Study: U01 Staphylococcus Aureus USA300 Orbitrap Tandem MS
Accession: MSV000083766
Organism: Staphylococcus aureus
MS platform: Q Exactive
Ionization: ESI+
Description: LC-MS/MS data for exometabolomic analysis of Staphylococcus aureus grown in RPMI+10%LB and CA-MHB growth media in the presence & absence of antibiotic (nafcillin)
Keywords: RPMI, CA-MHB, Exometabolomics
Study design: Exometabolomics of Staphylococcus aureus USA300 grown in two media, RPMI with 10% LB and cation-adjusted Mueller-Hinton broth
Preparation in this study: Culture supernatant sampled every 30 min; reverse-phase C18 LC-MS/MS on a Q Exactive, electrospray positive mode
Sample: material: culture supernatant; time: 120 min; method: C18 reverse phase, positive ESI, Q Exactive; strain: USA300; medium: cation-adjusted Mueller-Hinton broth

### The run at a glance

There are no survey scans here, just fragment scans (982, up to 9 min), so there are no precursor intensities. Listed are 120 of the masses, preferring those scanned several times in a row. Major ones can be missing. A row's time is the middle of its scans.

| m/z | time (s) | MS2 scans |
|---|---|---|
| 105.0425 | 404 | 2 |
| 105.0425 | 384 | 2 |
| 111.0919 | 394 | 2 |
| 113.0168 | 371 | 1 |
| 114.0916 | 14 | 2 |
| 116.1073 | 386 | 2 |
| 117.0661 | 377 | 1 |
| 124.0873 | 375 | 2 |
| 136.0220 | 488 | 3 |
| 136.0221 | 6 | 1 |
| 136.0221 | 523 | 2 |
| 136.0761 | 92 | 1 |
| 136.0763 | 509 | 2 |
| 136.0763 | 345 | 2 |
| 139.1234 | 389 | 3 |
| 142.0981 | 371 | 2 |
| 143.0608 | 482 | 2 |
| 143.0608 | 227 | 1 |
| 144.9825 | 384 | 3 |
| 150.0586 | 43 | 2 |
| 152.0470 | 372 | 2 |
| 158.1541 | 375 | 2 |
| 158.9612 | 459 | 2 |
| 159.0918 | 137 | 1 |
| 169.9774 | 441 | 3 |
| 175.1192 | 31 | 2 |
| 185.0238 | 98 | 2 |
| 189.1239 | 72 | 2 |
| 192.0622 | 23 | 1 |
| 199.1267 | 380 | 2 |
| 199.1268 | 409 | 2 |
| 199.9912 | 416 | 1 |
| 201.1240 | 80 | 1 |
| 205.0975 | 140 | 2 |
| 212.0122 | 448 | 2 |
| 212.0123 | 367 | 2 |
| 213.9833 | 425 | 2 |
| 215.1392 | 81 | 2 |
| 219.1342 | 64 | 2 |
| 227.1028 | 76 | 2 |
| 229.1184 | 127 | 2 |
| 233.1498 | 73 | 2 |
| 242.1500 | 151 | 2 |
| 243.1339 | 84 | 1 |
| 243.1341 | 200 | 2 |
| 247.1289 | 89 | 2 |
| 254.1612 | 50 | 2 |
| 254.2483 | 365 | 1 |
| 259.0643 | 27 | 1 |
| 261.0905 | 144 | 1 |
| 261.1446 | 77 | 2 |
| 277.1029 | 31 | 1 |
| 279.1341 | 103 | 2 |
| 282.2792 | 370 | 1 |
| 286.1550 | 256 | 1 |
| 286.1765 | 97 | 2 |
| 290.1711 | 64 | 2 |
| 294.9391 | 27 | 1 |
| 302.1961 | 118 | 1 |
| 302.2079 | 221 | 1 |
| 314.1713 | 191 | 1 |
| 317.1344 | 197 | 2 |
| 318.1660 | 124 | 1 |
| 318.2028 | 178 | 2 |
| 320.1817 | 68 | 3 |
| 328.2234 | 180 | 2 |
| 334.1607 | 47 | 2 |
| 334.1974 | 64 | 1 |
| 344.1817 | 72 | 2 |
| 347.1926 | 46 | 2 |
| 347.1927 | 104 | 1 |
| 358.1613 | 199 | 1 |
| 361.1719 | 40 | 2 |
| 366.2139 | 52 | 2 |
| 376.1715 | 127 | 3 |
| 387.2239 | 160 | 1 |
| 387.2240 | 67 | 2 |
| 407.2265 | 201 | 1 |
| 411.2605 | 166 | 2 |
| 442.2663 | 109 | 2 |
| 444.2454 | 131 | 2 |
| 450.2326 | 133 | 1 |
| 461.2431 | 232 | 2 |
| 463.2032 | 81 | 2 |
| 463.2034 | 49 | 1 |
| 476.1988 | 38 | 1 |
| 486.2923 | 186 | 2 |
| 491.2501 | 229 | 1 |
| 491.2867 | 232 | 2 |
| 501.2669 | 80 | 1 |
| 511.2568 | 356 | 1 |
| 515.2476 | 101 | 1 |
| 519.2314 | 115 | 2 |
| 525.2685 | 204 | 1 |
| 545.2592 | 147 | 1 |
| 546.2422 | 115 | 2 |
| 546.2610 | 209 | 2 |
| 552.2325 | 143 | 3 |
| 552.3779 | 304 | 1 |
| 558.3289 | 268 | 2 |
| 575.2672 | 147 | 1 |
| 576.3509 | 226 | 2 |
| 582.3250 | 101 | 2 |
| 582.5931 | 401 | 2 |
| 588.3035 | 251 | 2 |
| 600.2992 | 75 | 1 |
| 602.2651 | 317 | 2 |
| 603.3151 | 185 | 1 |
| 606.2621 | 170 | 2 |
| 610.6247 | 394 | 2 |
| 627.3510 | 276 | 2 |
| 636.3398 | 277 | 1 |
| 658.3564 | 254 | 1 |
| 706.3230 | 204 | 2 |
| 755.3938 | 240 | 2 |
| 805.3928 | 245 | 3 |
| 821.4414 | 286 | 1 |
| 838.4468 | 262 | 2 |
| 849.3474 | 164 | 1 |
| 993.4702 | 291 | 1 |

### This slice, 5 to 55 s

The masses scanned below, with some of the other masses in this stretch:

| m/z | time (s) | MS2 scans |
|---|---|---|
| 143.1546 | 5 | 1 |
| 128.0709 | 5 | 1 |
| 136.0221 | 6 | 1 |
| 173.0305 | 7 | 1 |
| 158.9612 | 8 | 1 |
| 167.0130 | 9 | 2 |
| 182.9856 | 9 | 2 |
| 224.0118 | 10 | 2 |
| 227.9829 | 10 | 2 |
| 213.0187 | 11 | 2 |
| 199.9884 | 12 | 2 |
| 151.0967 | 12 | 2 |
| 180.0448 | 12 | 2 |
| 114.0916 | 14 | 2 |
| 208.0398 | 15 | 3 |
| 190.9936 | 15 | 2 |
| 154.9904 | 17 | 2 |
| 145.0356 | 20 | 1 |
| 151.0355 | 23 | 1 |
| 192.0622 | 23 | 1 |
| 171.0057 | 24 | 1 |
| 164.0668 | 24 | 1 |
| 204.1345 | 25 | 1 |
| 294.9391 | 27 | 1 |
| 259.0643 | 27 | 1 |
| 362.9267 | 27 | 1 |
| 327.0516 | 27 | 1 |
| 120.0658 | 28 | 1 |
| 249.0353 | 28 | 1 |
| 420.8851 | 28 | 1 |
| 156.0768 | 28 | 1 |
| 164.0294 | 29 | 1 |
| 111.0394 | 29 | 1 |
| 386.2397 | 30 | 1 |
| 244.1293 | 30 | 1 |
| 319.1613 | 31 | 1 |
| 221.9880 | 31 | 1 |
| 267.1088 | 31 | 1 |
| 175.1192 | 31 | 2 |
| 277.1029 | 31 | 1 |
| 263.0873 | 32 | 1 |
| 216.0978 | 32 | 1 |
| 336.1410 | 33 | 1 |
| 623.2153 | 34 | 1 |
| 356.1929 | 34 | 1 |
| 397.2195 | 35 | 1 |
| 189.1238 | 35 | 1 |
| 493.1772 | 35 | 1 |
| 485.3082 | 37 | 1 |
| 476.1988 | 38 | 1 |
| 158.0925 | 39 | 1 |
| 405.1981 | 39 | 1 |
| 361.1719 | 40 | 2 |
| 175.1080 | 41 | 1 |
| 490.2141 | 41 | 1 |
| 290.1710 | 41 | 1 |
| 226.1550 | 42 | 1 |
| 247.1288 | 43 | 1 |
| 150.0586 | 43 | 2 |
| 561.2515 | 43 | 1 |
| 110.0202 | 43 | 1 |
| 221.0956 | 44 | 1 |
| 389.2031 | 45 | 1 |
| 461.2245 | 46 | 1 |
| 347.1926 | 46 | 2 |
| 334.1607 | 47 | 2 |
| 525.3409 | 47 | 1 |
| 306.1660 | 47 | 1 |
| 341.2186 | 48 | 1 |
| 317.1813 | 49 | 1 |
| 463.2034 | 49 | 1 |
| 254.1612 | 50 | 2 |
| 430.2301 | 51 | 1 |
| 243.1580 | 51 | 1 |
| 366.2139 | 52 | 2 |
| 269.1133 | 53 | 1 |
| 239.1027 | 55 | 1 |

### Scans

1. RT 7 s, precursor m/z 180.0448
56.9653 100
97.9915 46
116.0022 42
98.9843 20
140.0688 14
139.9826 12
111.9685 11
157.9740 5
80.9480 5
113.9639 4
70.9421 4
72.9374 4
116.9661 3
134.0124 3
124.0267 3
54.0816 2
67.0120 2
Likely calcium adduct ion: CaC6H10N3O+. (p = 0.73)

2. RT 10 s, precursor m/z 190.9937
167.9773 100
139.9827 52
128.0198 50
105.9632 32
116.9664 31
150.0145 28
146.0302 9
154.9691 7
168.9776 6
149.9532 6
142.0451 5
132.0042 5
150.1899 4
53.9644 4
Reads as inorganic or metal-containing ion. (p = 0.80)

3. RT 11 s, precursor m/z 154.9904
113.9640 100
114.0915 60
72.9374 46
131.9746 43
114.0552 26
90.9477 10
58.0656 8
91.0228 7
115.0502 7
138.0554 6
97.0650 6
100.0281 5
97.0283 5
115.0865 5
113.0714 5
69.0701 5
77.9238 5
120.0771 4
Likely iron adduct ion: FeC4H7N2O+. (p = 0.92)

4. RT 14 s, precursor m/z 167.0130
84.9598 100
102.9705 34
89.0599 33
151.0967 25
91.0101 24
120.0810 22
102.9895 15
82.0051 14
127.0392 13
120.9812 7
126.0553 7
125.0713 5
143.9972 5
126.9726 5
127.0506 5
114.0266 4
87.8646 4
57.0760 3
Likely calcium adduct ion: CaC5H7N2O2+. This scan alone may not settle the call. (p = 0.84)

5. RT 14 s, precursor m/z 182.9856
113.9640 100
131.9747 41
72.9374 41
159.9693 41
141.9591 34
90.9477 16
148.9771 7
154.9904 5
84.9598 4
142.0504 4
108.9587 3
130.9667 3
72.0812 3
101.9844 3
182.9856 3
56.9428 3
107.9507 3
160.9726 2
Reads as inorganic or metal-containing ion. (p = 0.80)

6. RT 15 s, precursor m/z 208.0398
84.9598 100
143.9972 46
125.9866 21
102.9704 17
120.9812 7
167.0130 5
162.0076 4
Likely calcium adduct ion: CaC7H10N3O2+. (p = 0.80)

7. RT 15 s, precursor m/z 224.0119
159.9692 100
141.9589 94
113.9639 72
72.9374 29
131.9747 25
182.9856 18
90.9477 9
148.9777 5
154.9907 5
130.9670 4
Reads as inorganic or metal-containing ion. (p = 0.80)

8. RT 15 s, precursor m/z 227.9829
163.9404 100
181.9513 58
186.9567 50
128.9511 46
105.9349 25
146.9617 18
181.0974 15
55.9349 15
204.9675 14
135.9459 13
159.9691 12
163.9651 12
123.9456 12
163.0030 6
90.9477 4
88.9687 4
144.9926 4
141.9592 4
Reads as inorganic or metal-containing ion. (p = 0.80)

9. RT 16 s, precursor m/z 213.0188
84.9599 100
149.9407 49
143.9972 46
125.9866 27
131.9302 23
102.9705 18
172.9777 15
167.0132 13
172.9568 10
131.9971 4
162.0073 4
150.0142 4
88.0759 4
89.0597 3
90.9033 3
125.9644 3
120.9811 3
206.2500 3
Reads as inorganic or metal-containing ion. (p = 0.80)

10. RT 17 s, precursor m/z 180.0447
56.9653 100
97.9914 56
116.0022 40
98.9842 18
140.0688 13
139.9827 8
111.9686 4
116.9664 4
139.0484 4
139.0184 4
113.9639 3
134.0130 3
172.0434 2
Likely calcium adduct ion: CaC6H10N3O+. (p = 0.73)

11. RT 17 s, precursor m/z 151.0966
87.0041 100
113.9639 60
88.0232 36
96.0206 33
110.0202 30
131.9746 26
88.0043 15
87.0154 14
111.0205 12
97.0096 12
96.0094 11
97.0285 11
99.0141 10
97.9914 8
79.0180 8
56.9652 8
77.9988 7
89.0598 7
Ion formula probably C6H15O4+. Some main peaks are unassigned, so the spectrum may be mixed.

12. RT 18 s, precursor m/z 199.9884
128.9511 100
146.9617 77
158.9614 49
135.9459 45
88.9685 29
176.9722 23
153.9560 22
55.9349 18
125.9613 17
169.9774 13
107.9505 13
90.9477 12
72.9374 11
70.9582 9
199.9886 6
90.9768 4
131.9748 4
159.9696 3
Reads as inorganic or metal-containing ion. (p = 0.80)

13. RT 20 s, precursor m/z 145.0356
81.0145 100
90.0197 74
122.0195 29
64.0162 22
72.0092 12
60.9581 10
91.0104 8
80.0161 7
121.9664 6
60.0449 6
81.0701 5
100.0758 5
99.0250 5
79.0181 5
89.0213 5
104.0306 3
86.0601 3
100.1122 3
Formula: undetermined. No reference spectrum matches.

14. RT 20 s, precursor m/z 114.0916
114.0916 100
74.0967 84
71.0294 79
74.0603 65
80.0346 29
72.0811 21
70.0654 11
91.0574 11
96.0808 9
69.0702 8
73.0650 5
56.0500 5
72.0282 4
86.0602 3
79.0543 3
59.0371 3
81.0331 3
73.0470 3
C6H12NO+; most likely C6H11NO as [M+H]+. No structure assigned. (p = 0.86).
Assigned peaks:
m/z 56.0500 C3H6N+
m/z 69.0702 C5H9+
m/z 70.0654 C4H8N+
m/z 72.0811 C4H10N+
m/z 73.0650 C4H9O+
m/z 74.0603 C3H8NO+
m/z 96.0808 C6H10N+
m/z 114.0916 C6H12NO+ (precursor)

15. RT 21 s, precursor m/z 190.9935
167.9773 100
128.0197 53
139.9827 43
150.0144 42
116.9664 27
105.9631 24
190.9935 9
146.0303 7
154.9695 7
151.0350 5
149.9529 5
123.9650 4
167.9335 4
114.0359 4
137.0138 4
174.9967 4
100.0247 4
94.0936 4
Reads as inorganic or metal-containing ion. (p = 0.80)

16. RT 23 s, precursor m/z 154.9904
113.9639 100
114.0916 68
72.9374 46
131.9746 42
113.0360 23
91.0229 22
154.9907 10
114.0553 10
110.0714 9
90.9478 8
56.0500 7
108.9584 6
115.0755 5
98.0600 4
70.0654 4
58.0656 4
Likely iron adduct ion: FeC4H7N2O+. (p = 0.92)

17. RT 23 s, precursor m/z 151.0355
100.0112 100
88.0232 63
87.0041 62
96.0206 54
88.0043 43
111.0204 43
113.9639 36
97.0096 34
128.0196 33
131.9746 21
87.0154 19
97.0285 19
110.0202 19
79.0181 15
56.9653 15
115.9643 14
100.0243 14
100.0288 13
Likely magnesium adduct ion: MgC5H7N2O2+. This scan alone may not settle the call. (p = 0.77)

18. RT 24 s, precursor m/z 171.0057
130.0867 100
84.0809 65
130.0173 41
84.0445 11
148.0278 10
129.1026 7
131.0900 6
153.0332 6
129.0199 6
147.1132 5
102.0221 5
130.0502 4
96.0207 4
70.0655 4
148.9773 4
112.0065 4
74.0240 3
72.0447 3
Formula: undetermined. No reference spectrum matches.

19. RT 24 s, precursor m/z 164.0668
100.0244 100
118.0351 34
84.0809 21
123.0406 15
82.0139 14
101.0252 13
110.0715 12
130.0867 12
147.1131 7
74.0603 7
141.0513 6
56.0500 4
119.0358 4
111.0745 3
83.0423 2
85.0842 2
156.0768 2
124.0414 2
Likely magnesium adduct ion: MgC6H10N3O+. (p = 0.87)

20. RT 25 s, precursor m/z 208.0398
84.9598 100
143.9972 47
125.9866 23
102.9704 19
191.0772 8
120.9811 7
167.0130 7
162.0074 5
Likely calcium adduct ion: CaC7H10N3O2+. (p = 0.80)

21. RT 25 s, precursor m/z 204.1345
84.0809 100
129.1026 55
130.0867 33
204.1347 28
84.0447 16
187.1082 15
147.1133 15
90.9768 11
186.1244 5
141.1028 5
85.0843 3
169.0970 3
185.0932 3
Tentatively GK dipeptide, NCCCCC(NC(=O)CN)C(=O)O or a related isomer (C8H17N3O3, [M+H]+). (p = 0.51). Likely class: Carboxylic acids and derivatives.
Assigned peaks:
m/z 84.0447 C4H6NO+
m/z 84.0809 C5H10N+
m/z 129.1026 C6H13N2O+
m/z 130.0867 C6H12NO2+
m/z 141.1028 C7H13N2O+
m/z 147.1133 C6H15N2O2+
m/z 186.1244 C8H16N3O2+
m/z 187.1082 C8H15N2O3+
m/z 204.1347 C8H18N3O3+ (precursor)

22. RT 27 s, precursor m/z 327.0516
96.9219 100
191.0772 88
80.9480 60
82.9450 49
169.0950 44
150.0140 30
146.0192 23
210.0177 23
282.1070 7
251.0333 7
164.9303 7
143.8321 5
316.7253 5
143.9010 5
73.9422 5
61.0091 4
Reads as inorganic or metal-containing ion. This scan alone may not settle the call. (p = 0.78)

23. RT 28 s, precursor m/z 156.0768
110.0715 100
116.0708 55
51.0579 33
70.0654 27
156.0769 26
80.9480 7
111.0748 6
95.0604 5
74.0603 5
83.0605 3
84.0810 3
Likely histidine, NC(Cc1c[nH]cn1)C(=O)O or a close isomer (C6H9N3O2, [M+H]+). (p = 0.74). Likely class: Carboxylic acids and derivatives.
Assigned peaks:
m/z 70.0654 C4H8N+
m/z 74.0603 C3H8NO+
m/z 95.0604 C5H7N2+
m/z 110.0715 C5H8N3+
m/z 116.0708 C5H10NO2+
m/z 156.0769 C6H10N3O2+ (precursor)
Structure candidates for C6H9N3O2 [M+H]+, most likely first:
0.46 histidine, NC(Cc1c[nH]cn1)C(=O)O
0.54 not listed

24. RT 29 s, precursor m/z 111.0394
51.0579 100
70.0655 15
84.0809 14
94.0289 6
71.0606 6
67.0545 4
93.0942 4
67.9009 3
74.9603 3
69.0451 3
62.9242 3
Formula: undetermined. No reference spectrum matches.

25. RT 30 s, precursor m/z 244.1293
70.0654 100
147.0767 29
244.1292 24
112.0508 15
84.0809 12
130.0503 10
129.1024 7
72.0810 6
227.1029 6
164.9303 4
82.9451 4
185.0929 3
Likely Pro-Gln, NC(=O)CCC(NC(=O)C1CCCN1)C(=O)O or a close isomer (C10H17N3O4, [M+H]+). (p = 0.81). Likely class: Carboxylic acids and derivatives.
Assigned peaks:
m/z 70.0654 C4H8N+
m/z 72.0810 C4H10N+
m/z 84.0809 C5H10N+
m/z 112.0508 C4H6N3O+
m/z 129.1024 C6H13N2O+
m/z 130.0503 C5H8NO3+
m/z 147.0767 C5H11N2O3+
m/z 227.1029 C10H15N2O4+
m/z 244.1292 C10H18N3O4+ (precursor)

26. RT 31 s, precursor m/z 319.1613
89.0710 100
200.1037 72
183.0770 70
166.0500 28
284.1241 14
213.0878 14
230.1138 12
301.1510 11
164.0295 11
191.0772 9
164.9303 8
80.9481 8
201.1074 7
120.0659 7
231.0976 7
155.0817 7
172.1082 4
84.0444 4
Tentatively Ala-Gln-Thr, CC(N)C(=O)NC(CCC(N)=O)C(=O)NC(C(=O)O)C(C)O or a related isomer (C12H22N4O6, [M+H]+). (p = 0.51). Likely class: Polypeptides.
Assigned peaks:
m/z 89.0710 C3H9N2O+
m/z 120.0659 C4H10NO3+
m/z 155.0817 C7H11N2O2+
m/z 164.0295 C3H6N3O5+
m/z 166.0500 C8H8NO3+
m/z 172.1082 C7H14N3O2+
m/z 183.0770 C8H11N2O3+
m/z 191.0772 C5H11N4O4+
m/z 200.1037 C8H14N3O3+
m/z 213.0878 C9H13N2O4+
m/z 230.1138 C9H16N3O4+
m/z 231.0976 C9H15N2O5+
m/z 284.1241 C12H18N3O5+
m/z 301.1510 C12H21N4O5+
Structure candidates for C12H22N4O6 [M+H]+, most likely first:
0.22 Ala-Gln-Thr, CC(N)C(=O)NC(CCC(N)=O)C(=O)NC(C(=O)O)C(C)O
0.78 not listed

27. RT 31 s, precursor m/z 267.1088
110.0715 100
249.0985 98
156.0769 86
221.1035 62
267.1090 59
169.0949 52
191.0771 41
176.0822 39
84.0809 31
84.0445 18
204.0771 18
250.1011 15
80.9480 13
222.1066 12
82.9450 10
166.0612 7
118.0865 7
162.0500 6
Tentatively O=C1CCC(C(=O)NC(Cc2cnc[nH]2)C(=O)O)N1 or a related isomer (C11H14N4O4, [M+H]+). (p = 0.51). Likely class: Carboxylic acids and derivatives.
Assigned peaks:
m/z 84.0445 C4H6NO+
m/z 84.0809 C5H10N+
m/z 110.0715 C5H8N3+
m/z 118.0865 C5H12NO2+
m/z 156.0769 C6H10N3O2+
m/z 166.0612 C7H8N3O2+
m/z 176.0822 C9H10N3O+
m/z 191.0771 C5H11N4O4+
m/z 204.0771 C10H10N3O2+
m/z 221.1035 C10H13N4O2+
m/z 249.0985 C11H13N4O3+
m/z 267.1090 C11H15N4O4+ (precursor)
Structure candidates for C11H14N4O4 [M+H]+, most likely first:
0.28 O=C1CCC(C(=O)NC(Cc2cnc[nH]2)C(=O)O)N1
0.72 not listed

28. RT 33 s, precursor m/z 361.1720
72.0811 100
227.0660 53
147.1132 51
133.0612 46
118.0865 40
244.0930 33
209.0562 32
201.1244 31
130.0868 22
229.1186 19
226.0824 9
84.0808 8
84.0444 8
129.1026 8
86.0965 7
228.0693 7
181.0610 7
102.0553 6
Tentatively Val-Glu-Asn, CC(C)C(N)C(=O)NC(CCC(=O)O)C(=O)NC(CC(N)=O)C(=O)O or a related isomer (C14H24N4O7, [M+H]+). (p = 0.52).
Assigned peaks:
m/z 72.0811 C4H10N+
m/z 84.0444 C4H6NO+
m/z 84.0808 C5H10N+
m/z 86.0965 C5H12N+
m/z 102.0553 C4H8NO2+
m/z 118.0865 C5H12NO2+
m/z 129.1026 C6H13N2O+
m/z 130.0868 C6H12NO2+
m/z 133.0612 C4H9N2O3+
m/z 147.1132 C6H15N2O2+
m/z 181.0610 C8H9N2O3+
m/z 201.1244 C9H17N2O3+
m/z 226.0824 C9H12N3O4+
m/z 227.0660 C9H11N2O5+
m/z 229.1186 C10H17N2O4+
m/z 244.0930 C9H14N3O5+
Structure candidates for C14H24N4O7 [M+H]+, most likely first:
0.15 Val-Glu-Asn, CC(C)C(N)C(=O)NC(CCC(=O)O)C(=O)NC(CC(N)=O)C(=O)O
0.85 not listed

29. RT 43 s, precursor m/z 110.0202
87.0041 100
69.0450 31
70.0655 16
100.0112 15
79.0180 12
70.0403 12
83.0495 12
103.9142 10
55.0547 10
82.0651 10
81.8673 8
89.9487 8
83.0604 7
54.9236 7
Formula: undetermined. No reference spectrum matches.

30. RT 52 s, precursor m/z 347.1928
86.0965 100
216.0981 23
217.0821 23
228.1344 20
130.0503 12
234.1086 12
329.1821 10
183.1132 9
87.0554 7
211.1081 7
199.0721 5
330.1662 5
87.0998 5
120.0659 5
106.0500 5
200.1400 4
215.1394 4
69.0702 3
Tentatively Ile-Asn-Thr, CCC(C)C(N)C(=O)NC(CC(N)=O)C(=O)NC(C(=O)O)C(C)O or a related isomer (C14H26N4O6, [M+H]+). (p = 0.52). Likely class: Polypeptides.
Assigned peaks:
m/z 86.0965 C5H12N+
m/z 87.0554 C3H7N2O+
m/z 106.0500 C3H8NO3+
m/z 120.0659 C4H10NO3+
m/z 130.0503 C5H8NO3+
m/z 183.1132 C9H15N2O2+
m/z 199.0721 C8H11N2O4+
m/z 200.1400 C9H18N3O2+
m/z 211.1081 C10H15N2O3+
m/z 215.1394 C10H19N2O3+
m/z 216.0981 C8H14N3O4+
m/z 217.0821 C8H13N2O5+
m/z 228.1344 C10H18N3O3+
m/z 234.1086 C8H16N3O5+
m/z 329.1821 C14H25N4O5+
m/z 330.1662 C14H24N3O6+
Structure candidates for C14H26N4O6 [M+H]+, most likely first:
0.42 Ile-Asn-Thr, CCC(C)C(N)C(=O)NC(CC(N)=O)C(=O)NC(C(=O)O)C(C)O
0.07 Leu-Asn-Thr, CC(C)CC(N)C(=O)NC(CC(N)=O)C(=O)NC(C(=O)O)C(C)O
0.51 not listed

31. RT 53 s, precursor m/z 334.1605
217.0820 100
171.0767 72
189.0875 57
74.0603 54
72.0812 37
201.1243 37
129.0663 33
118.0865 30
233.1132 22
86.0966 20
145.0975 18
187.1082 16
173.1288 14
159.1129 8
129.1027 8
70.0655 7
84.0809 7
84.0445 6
Tentatively Thr-Asp-Val, CC(C)C(NC(=O)C(CC(=O)O)NC(=O)C(N)C(C)O)C(=O)O or a related isomer (C13H23N3O7, [M+H]+). (p = 0.52). Likely class: Carboxylic acids and derivatives.
Assigned peaks:
m/z 70.0655 C4H8N+
m/z 72.0812 C4H10N+
m/z 74.0603 C3H8NO+
m/z 84.0445 C4H6NO+
m/z 84.0809 C5H10N+
m/z 86.0966 C5H12N+
m/z 118.0865 C5H12NO2+
m/z 129.0663 C5H9N2O2+
m/z 129.1027 C6H13N2O+
m/z 145.0975 C6H13N2O2+
m/z 159.1129 C7H15N2O2+
m/z 171.0767 C7H11N2O3+
m/z 173.1288 C8H17N2O2+
m/z 187.1082 C8H15N2O3+
m/z 189.0875 C7H13N2O4+
m/z 201.1243 C9H17N2O3+
m/z 217.0820 C8H13N2O5+
m/z 233.1132 C9H17N2O5+
Structure candidates for C13H23N3O7 [M+H]+, most likely first:
0.38 Thr-Asp-Val, CC(C)C(NC(=O)C(CC(=O)O)NC(=O)C(N)C(C)O)C(=O)O
0.62 not listed

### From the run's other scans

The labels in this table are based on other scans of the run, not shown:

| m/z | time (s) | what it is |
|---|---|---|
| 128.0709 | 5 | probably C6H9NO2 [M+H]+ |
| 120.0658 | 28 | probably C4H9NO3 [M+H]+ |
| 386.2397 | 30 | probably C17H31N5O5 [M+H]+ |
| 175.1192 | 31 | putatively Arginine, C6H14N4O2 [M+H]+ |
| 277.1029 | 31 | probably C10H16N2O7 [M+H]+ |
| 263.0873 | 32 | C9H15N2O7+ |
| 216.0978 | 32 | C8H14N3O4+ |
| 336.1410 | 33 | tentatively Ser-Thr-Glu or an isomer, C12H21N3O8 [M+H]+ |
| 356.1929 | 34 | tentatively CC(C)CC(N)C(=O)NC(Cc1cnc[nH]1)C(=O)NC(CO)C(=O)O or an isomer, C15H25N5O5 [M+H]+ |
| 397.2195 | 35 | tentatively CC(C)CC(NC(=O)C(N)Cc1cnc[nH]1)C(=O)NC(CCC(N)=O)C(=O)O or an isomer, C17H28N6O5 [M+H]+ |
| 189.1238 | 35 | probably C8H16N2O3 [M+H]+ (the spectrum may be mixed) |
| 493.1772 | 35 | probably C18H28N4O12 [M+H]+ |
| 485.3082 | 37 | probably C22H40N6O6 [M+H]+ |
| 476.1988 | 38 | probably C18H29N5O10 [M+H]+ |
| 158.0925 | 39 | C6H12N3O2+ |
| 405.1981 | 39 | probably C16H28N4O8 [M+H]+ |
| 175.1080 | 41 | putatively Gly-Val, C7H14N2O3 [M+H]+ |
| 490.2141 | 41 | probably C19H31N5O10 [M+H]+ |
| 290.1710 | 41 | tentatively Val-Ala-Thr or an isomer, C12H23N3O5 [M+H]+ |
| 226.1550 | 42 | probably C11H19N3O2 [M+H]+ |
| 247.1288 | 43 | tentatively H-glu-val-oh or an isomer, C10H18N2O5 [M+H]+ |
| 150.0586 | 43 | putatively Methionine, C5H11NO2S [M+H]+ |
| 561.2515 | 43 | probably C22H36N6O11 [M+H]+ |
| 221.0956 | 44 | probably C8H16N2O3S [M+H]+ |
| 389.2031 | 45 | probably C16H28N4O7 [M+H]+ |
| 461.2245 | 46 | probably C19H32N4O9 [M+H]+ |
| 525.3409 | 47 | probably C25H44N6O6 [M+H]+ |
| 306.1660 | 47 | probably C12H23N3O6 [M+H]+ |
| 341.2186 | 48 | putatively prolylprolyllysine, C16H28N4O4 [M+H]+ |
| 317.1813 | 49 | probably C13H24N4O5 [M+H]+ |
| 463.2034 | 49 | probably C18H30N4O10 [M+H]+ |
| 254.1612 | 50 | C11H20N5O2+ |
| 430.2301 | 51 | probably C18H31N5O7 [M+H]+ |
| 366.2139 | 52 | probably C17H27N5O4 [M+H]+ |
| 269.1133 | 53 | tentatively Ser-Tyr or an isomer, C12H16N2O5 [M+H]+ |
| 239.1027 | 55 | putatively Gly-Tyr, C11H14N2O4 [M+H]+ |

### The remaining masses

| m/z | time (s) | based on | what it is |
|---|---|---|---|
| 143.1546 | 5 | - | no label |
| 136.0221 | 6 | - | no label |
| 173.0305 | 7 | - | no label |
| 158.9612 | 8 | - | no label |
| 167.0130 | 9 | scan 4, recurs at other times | probably a calcium adduct ion (perhaps background, or a peak's tail) |
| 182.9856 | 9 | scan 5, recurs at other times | probably an inorganic or metal-containing ion (perhaps background, or a peak's tail) |
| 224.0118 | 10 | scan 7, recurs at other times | probably an inorganic or metal-containing ion (perhaps background, or a peak's tail) |
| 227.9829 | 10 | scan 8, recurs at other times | probably an inorganic or metal-containing ion (perhaps background, or a peak's tail) |
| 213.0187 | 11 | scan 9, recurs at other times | probably an inorganic or metal-containing ion (perhaps background, or a peak's tail) |
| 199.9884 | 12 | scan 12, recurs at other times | probably an inorganic or metal-containing ion (perhaps background, or a peak's tail) |
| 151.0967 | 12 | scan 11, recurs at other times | tentatively C6H15O4+ (the spectrum may be mixed) (perhaps background, or a peak's tail) |
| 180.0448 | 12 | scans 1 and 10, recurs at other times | probably a calcium adduct ion (perhaps background, or a peak's tail) |
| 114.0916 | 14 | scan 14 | probably C6H11NO [M+H]+ |
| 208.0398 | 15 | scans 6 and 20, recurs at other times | probably a calcium adduct ion (perhaps background, or a peak's tail) |
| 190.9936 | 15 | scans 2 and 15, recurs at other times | probably an inorganic or metal-containing ion (perhaps background, or a peak's tail) |
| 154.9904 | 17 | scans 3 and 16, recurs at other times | probably an iron adduct ion (perhaps background, or a peak's tail) |
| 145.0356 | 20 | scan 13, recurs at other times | no label (perhaps background, or a peak's tail) |
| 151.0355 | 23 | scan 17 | probably a magnesium adduct ion |
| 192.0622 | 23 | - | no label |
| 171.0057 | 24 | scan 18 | no label |
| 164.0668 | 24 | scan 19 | probably a magnesium adduct ion |
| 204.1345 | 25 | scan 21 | tentatively GK dipeptide or an isomer, C8H17N3O3 [M+H]+ |
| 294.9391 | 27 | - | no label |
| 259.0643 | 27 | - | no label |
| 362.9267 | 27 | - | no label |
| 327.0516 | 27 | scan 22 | probably an inorganic or metal-containing ion |
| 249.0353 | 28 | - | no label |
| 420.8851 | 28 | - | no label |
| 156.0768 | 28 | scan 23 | likely histidine or an isomer, C6H9N3O2 [M+H]+ |
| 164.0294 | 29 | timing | probably [M+2Na-H]+ of the molecule that gives 120.0658 (C4H9NO3) |
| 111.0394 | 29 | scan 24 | no label |
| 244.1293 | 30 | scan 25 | likely Pro-Gln or an isomer, C10H17N3O4 [M+H]+ |
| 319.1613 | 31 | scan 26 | tentatively Ala-Gln-Thr or an isomer, C12H22N4O6 [M+H]+ |
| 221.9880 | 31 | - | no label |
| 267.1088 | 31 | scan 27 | tentatively O=C1CCC(C(=O)NC(Cc2cnc[nH]2)C(=O)O)N1 or an isomer, C11H14N4O4 [M+H]+ |
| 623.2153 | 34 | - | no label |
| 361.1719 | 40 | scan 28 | tentatively Val-Glu-Asn or an isomer, C14H24N4O7 [M+H]+ |
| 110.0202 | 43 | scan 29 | no label |
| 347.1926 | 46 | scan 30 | tentatively Ile-Asn-Thr or an isomer, C14H26N4O6 [M+H]+ |
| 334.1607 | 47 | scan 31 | tentatively Thr-Asp-Val or an isomer, C13H23N3O7 [M+H]+ |
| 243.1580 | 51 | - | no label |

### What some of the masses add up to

- At 28 s, 2 masses probably come from one molecule, C4H9NO3: 120.0658 [M+H]+ and 164.0294 [M+2Na-H]+.